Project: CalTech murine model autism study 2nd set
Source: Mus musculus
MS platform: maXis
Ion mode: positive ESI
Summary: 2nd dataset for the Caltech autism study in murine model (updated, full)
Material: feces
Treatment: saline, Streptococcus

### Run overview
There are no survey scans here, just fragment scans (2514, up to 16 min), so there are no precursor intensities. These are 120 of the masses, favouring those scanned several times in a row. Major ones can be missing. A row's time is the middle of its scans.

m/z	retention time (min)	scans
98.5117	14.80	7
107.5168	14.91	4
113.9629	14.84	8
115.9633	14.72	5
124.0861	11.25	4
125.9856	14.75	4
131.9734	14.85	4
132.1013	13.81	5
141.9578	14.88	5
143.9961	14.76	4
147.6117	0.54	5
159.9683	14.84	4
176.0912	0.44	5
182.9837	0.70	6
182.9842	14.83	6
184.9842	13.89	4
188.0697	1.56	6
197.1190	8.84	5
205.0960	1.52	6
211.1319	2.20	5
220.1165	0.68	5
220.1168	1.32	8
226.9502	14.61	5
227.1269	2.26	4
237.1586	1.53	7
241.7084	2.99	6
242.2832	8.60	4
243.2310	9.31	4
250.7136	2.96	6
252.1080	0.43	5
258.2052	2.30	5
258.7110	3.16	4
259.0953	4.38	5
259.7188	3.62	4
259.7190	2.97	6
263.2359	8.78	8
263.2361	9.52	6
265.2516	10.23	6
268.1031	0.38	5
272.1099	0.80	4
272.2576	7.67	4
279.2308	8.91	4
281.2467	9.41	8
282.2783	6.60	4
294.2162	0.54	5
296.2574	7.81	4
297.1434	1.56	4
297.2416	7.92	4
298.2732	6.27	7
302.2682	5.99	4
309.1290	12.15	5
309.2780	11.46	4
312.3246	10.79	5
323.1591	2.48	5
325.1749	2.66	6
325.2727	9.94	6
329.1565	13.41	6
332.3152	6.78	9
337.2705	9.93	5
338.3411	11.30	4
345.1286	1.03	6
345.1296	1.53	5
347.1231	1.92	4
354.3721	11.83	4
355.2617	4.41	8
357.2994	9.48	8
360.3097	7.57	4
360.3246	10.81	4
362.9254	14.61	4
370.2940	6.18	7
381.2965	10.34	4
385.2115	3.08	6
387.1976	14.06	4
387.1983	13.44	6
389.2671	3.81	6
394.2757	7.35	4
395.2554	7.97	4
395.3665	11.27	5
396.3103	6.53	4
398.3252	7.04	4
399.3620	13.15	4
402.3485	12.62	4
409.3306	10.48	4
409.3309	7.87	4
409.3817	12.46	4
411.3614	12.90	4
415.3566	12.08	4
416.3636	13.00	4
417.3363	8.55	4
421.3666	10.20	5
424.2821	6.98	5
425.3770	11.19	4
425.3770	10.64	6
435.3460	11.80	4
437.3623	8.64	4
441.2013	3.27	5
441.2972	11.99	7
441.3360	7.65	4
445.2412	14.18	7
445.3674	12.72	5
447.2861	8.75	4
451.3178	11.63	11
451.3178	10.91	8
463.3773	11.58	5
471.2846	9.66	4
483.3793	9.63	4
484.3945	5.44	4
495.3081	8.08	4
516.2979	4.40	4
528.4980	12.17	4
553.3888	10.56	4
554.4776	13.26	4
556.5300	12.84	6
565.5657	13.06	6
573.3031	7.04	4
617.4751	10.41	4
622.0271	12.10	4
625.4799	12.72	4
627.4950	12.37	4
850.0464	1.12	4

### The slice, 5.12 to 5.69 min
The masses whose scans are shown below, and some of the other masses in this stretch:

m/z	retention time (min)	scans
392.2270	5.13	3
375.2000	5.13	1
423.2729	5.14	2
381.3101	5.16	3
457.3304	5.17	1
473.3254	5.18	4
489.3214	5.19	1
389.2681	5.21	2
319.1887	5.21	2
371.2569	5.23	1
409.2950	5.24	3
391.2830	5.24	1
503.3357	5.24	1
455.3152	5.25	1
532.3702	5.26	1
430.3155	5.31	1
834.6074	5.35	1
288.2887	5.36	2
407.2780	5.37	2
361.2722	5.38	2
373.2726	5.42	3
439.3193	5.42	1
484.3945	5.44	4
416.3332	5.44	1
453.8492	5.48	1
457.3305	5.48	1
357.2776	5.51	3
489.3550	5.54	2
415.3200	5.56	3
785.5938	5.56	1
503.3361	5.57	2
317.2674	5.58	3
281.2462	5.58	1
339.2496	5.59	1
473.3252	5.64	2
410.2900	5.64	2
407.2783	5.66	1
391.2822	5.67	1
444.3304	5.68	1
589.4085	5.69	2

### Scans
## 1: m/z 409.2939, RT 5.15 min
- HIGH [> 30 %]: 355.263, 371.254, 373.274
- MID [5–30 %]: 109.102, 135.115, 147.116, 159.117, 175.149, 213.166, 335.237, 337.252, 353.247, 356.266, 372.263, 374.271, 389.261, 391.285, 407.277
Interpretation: Composition C24H41O5+; not identified further. (p = 0.97). Likely class: Steroids and steroid derivatives. A better scan would help confirm this.
Fragment ions:
373.274: C24H37O3+
372.263: C24H36O3+•
355.263: C24H35O2+
337.252: C24H33O+
147.116: C11H15+
135.115: C10H15+

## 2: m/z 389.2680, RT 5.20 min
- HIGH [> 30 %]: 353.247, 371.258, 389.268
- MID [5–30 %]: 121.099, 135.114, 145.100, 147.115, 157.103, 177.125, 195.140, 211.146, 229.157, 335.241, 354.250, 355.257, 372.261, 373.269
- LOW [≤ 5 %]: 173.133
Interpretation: Composition C24H37O4+; not identified further. A better scan would help confirm this.

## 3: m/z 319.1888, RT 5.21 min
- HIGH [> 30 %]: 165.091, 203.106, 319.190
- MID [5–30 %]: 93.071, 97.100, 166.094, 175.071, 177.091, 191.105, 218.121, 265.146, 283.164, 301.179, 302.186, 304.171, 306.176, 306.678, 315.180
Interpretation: Composition C19H27O4+; not identified further. (p = 0.98).
Fragment ions:
319.190: precursor
301.179: C19H25O3+
203.106: C13H15O2+
177.091: C11H13O2+
165.091: C10H13O2+
97.100: C7H13+

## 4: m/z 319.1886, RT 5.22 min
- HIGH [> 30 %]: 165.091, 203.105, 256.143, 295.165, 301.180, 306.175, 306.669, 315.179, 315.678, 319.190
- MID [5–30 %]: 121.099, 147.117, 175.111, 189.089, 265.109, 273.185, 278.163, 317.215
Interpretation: Best ion formula, uncertain: C19H27O4+. Some main peaks are unassigned, so the spectrum may be mixed.

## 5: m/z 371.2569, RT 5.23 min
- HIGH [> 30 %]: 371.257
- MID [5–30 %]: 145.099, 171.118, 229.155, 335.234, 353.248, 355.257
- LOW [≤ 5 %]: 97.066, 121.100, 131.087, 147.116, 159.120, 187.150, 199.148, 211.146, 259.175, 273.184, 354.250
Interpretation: Composition C24H35O3+; not identified further. May be an in-source fragment.

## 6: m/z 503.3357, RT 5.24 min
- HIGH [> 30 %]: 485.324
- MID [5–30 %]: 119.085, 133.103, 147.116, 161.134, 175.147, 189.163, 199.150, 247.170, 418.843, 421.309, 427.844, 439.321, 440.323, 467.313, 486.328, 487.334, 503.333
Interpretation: Best ion formula, uncertain: C30H47O6+. This ion alone may not settle the call. (p = 0.75).
Fragment ions:
503.333: precursor
485.324: C30H45O5+
467.313: C30H43O4+
421.309: C29H41O2+
189.163: C14H21+
175.147: C13H19+
147.116: C11H15+
119.085: C9H11+

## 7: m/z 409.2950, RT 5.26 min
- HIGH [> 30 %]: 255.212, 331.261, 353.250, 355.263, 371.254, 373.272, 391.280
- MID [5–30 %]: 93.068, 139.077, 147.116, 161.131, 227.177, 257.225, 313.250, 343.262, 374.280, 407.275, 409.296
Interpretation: Composition C24H41O5+; not identified further. (p = 0.98).
Possible structures for C24H40O5 [M+H]+ (probability):
0.07 Muricholic acid, CC(CCC(=O)O)C1CCC2C3C(O)C(O)C4CC(O)CCC4(C)C3CCC12C
0.04 CC(CCC(=O)O)C1CC(O)C2C3CCC4CC(O)CCC4(C)C3C(O)CC12C
0.03 3alpha,12alpha,16alpha-Trihydroxy-5beta-cholan-24-oic Acid, CC(CCC(=O)O)C1C(O)CC2C3CCC4CC(O)CCC4(C)C3CC(O)C21C
0.86 something else
Fragment ions:
409.296: precursor
374.280: C24H38O3+•
373.272: C24H37O3+
355.263: C24H35O2+
343.262: C23H35O2+
331.261: C22H35O2+
313.250: C22H33O+
257.225: C19H29+
147.116: C11H15+

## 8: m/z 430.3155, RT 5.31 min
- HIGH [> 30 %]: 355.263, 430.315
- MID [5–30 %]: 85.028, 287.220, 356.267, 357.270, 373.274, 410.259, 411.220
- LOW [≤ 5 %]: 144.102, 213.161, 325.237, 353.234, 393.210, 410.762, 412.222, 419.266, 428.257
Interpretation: Composition C23H44NO6+; not identified further. A better scan would help confirm this.

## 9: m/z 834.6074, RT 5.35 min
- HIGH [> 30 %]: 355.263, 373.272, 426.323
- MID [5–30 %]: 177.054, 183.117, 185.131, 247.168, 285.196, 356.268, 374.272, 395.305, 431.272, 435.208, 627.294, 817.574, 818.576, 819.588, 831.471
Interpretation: Best ion formula, uncertain: C48H84NO10+. (p = 0.83).
Fragment ions:
818.576: C47H80NO10+
431.272: C33H35+
373.272: C24H37O3+
355.263: C24H35O2+
247.168: C16H23O2+
185.131: C14H17+
177.054: C10H9O3+

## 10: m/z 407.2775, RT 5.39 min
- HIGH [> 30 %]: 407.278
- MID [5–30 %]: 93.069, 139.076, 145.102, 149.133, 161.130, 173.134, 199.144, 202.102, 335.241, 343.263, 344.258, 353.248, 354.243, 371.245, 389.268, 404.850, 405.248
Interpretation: Best ion formula, uncertain: C24H39O5+.

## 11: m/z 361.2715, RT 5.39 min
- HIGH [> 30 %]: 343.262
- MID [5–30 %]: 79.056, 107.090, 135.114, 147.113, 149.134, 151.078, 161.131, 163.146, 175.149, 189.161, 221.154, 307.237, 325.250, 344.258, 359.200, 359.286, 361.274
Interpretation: Best ion formula, uncertain: C23H37O3+. (p = 0.84).
Possible structures (probability):
0.07 Norhyodeoxycholic acid, CC(CC(=O)O)C1CCC2C3CC(O)C4CC(O)CCC4(C)C3CCC12C as [M+H-H2O]+
0.03 CC(CO)C1CCC2C3CCC4C=C(C(=O)O)CCC4(C)C3CCC12C as [M+H]+
0.90 something else
Fragment ions:
361.274: precursor
343.262: C23H35O2+
325.250: C23H33O+
163.146: C12H19+
161.131: C12H17+

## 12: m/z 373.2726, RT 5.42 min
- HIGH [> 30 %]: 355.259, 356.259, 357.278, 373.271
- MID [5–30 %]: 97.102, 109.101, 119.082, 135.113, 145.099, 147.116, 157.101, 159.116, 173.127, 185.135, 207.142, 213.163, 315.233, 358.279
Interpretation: Composition C24H37O3+; not identified further.

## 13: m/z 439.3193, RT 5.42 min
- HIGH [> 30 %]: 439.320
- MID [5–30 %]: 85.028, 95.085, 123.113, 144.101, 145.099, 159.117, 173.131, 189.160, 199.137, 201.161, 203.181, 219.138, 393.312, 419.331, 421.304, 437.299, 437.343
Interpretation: Composition C29H43O3+; not identified further.

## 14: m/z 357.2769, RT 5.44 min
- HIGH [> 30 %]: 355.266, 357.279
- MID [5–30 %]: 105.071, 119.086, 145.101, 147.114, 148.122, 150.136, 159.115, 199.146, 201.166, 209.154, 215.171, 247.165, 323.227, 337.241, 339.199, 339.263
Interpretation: Best ion formula, uncertain: C24H37O2+. A better scan would help confirm this.

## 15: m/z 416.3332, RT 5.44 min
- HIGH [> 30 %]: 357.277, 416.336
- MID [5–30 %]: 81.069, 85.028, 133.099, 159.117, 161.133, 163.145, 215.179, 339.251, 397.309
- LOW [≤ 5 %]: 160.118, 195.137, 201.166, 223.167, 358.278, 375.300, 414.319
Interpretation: Small ions: 85.028 C4H5O2+, 81.069 C6H9+.

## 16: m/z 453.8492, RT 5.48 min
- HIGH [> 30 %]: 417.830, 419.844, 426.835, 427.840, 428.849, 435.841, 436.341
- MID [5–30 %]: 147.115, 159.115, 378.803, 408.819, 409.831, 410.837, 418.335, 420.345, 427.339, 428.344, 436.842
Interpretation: Unknown.

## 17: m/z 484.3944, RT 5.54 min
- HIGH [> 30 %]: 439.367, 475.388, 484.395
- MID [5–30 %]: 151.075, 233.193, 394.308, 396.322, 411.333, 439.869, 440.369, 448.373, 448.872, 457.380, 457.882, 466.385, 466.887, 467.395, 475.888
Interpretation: Mass differences fit 2 H2O to 448.373.

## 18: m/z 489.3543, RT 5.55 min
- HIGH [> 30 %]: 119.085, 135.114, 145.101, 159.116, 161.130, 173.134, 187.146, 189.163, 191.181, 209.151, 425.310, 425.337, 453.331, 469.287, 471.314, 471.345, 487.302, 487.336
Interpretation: Best ion formula, uncertain: C30H49O5+.

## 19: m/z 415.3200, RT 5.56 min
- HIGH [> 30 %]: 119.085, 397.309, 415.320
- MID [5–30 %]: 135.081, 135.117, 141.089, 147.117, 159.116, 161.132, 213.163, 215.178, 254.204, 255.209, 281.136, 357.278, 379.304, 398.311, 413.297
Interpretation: Composition C27H43O3+; not identified further. (p = 1.00). Likely class: Steroids and steroid derivatives.
Fragment ions:
415.320: precursor
397.309: C27H41O2+
357.278: C24H37O2+
255.209: C19H27+
215.178: C16H23+
213.163: C16H21+
161.132: C12H17+
159.116: C12H15+
147.117: C11H15+
141.089: C8H13O2+
135.117: C10H15+
119.085: C9H11+

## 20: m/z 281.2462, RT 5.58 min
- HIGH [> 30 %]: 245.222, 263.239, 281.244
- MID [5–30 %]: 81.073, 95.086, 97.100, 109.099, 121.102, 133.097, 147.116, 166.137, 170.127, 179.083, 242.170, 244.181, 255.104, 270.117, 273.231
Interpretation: Small ions: 97.100 C7H13+, 95.086 C7H11+.

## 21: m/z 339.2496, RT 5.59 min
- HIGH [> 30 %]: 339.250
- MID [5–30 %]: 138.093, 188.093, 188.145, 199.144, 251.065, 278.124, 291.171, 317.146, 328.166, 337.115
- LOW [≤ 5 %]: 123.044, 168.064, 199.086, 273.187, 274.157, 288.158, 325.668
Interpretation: Composition C18H36NaO4+; not identified further. This ion alone may not settle the call.

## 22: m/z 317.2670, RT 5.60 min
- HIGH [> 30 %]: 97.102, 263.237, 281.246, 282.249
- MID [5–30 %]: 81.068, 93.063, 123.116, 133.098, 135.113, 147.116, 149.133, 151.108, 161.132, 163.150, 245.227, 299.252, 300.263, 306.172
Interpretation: Best ion formula, uncertain: C18H37O4+.

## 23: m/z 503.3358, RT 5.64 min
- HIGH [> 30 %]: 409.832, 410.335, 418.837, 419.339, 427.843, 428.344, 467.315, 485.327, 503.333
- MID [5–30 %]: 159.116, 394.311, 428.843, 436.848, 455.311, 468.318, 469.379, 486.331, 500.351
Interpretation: Composition C30H47O6+; not identified further. A better scan would help confirm this. Some main peaks are unassigned, so the spectrum may be mixed.

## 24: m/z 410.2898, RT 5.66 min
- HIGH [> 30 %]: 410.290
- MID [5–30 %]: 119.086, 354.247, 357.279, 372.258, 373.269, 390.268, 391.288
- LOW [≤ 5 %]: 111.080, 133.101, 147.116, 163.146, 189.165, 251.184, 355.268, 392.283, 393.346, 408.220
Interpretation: Best ion formula, uncertain: C23H40NO5+.

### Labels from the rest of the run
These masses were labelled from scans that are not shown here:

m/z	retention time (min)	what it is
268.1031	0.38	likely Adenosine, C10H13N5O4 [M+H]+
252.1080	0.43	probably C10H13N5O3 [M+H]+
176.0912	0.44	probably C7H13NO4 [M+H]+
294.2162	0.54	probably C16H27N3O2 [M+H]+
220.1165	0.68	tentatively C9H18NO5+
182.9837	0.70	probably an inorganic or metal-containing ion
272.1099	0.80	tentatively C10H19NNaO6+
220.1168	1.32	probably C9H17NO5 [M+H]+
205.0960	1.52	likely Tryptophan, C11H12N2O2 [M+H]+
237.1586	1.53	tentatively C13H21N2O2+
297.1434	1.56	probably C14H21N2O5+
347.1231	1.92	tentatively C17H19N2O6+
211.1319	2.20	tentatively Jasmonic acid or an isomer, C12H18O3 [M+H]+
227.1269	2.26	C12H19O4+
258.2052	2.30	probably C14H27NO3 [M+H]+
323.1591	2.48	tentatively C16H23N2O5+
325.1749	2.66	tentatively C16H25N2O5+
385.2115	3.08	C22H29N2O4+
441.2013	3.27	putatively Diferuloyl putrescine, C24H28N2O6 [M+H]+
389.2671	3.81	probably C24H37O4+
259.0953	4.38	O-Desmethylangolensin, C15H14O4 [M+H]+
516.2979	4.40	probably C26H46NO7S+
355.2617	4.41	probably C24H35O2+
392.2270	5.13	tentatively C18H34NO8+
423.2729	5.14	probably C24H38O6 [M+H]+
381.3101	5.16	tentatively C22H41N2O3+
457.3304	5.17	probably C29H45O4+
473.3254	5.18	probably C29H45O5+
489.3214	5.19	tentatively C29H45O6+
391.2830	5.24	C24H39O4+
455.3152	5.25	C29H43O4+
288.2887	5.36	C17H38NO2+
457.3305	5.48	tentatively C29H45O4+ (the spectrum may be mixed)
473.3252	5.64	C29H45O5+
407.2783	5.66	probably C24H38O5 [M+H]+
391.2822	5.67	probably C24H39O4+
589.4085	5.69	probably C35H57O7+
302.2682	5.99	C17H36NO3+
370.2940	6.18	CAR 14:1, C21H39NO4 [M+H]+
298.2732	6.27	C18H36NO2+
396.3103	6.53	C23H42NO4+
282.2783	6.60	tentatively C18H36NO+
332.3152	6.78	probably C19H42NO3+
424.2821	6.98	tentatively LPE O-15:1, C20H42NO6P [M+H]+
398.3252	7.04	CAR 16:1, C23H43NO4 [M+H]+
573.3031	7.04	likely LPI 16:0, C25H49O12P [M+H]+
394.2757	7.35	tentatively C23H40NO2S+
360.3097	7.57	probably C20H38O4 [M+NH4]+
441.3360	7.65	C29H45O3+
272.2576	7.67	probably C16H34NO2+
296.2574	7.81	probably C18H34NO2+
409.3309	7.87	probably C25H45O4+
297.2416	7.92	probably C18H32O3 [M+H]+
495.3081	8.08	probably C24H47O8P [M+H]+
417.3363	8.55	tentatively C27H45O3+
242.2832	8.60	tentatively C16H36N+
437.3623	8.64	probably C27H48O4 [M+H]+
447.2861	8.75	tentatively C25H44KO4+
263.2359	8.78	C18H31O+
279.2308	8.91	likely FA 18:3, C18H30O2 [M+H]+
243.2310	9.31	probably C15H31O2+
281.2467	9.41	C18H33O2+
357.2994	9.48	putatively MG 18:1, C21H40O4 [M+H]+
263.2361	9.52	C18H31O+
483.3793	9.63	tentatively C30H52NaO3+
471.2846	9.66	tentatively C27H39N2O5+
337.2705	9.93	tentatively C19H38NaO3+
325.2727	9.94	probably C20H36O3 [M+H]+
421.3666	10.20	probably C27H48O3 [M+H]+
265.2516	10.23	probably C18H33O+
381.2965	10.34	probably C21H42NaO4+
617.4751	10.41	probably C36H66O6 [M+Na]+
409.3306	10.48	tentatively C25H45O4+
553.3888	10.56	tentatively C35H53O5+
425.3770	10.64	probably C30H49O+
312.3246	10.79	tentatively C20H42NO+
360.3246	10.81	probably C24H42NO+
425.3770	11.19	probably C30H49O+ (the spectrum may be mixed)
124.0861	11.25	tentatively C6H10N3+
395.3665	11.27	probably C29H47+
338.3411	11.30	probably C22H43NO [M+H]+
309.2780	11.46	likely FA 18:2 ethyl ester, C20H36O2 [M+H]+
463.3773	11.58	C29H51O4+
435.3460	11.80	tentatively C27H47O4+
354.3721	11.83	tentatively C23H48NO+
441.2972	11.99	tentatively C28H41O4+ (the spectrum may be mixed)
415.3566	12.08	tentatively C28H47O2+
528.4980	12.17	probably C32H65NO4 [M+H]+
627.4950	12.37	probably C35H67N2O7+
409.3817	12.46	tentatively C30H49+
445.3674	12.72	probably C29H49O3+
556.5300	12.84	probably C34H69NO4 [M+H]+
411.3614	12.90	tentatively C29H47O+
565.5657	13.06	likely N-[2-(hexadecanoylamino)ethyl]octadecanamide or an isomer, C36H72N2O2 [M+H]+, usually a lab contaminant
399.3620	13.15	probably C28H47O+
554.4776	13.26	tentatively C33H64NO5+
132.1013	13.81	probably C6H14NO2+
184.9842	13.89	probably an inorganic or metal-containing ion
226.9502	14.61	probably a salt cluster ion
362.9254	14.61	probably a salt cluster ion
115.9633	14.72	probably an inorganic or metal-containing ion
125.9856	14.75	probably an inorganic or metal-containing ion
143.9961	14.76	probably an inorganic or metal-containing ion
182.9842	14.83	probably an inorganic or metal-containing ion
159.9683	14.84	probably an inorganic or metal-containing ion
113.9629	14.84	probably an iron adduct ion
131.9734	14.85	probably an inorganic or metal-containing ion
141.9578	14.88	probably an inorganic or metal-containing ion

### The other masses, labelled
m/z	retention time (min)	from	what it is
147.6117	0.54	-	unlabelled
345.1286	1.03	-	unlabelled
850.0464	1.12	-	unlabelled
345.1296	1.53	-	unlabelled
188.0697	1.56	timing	probably [M+H-NH3]+ of the molecule that gives 205.0960 (likely Tryptophan)
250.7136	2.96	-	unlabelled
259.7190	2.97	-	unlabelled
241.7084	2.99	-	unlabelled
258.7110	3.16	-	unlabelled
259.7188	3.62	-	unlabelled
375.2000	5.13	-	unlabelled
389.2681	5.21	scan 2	probably C24H37O4+
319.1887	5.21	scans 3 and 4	C19H27O4+
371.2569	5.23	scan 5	probably C24H35O3+
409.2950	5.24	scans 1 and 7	probably C24H41O5+
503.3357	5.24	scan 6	tentatively C30H47O6+
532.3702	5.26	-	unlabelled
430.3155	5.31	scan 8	probably C23H44NO6+
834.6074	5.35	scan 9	tentatively C48H84NO10+
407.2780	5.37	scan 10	tentatively C24H39O5+
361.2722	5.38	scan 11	tentatively C23H37O3+
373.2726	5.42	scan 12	probably C24H37O3+
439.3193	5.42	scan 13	probably C29H43O3+
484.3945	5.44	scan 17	unlabelled
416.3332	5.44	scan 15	unlabelled
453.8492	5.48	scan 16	unlabelled
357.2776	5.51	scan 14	tentatively C24H37O2+
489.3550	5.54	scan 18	tentatively C30H49O5+
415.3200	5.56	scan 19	C27H43O3+
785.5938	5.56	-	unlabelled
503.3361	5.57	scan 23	probably C30H47O6+ (the spectrum may be mixed)
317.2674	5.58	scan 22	tentatively C18H37O4+
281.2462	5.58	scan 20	unlabelled
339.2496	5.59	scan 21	probably C18H36NaO4+
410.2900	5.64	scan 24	tentatively C23H40NO5+
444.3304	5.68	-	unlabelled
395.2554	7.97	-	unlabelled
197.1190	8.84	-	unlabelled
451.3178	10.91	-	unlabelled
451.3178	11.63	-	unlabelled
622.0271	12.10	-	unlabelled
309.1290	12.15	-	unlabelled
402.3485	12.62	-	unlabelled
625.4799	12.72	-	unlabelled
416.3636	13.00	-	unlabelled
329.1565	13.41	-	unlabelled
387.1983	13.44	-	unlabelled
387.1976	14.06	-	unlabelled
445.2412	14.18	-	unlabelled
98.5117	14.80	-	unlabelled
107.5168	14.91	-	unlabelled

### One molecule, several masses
- At 1.52 min, 2 masses probably come from one molecule, likely Tryptophan (C11H12N2O2): 205.0960 [M+H]+ and 188.0697 [M+H-NH3]+.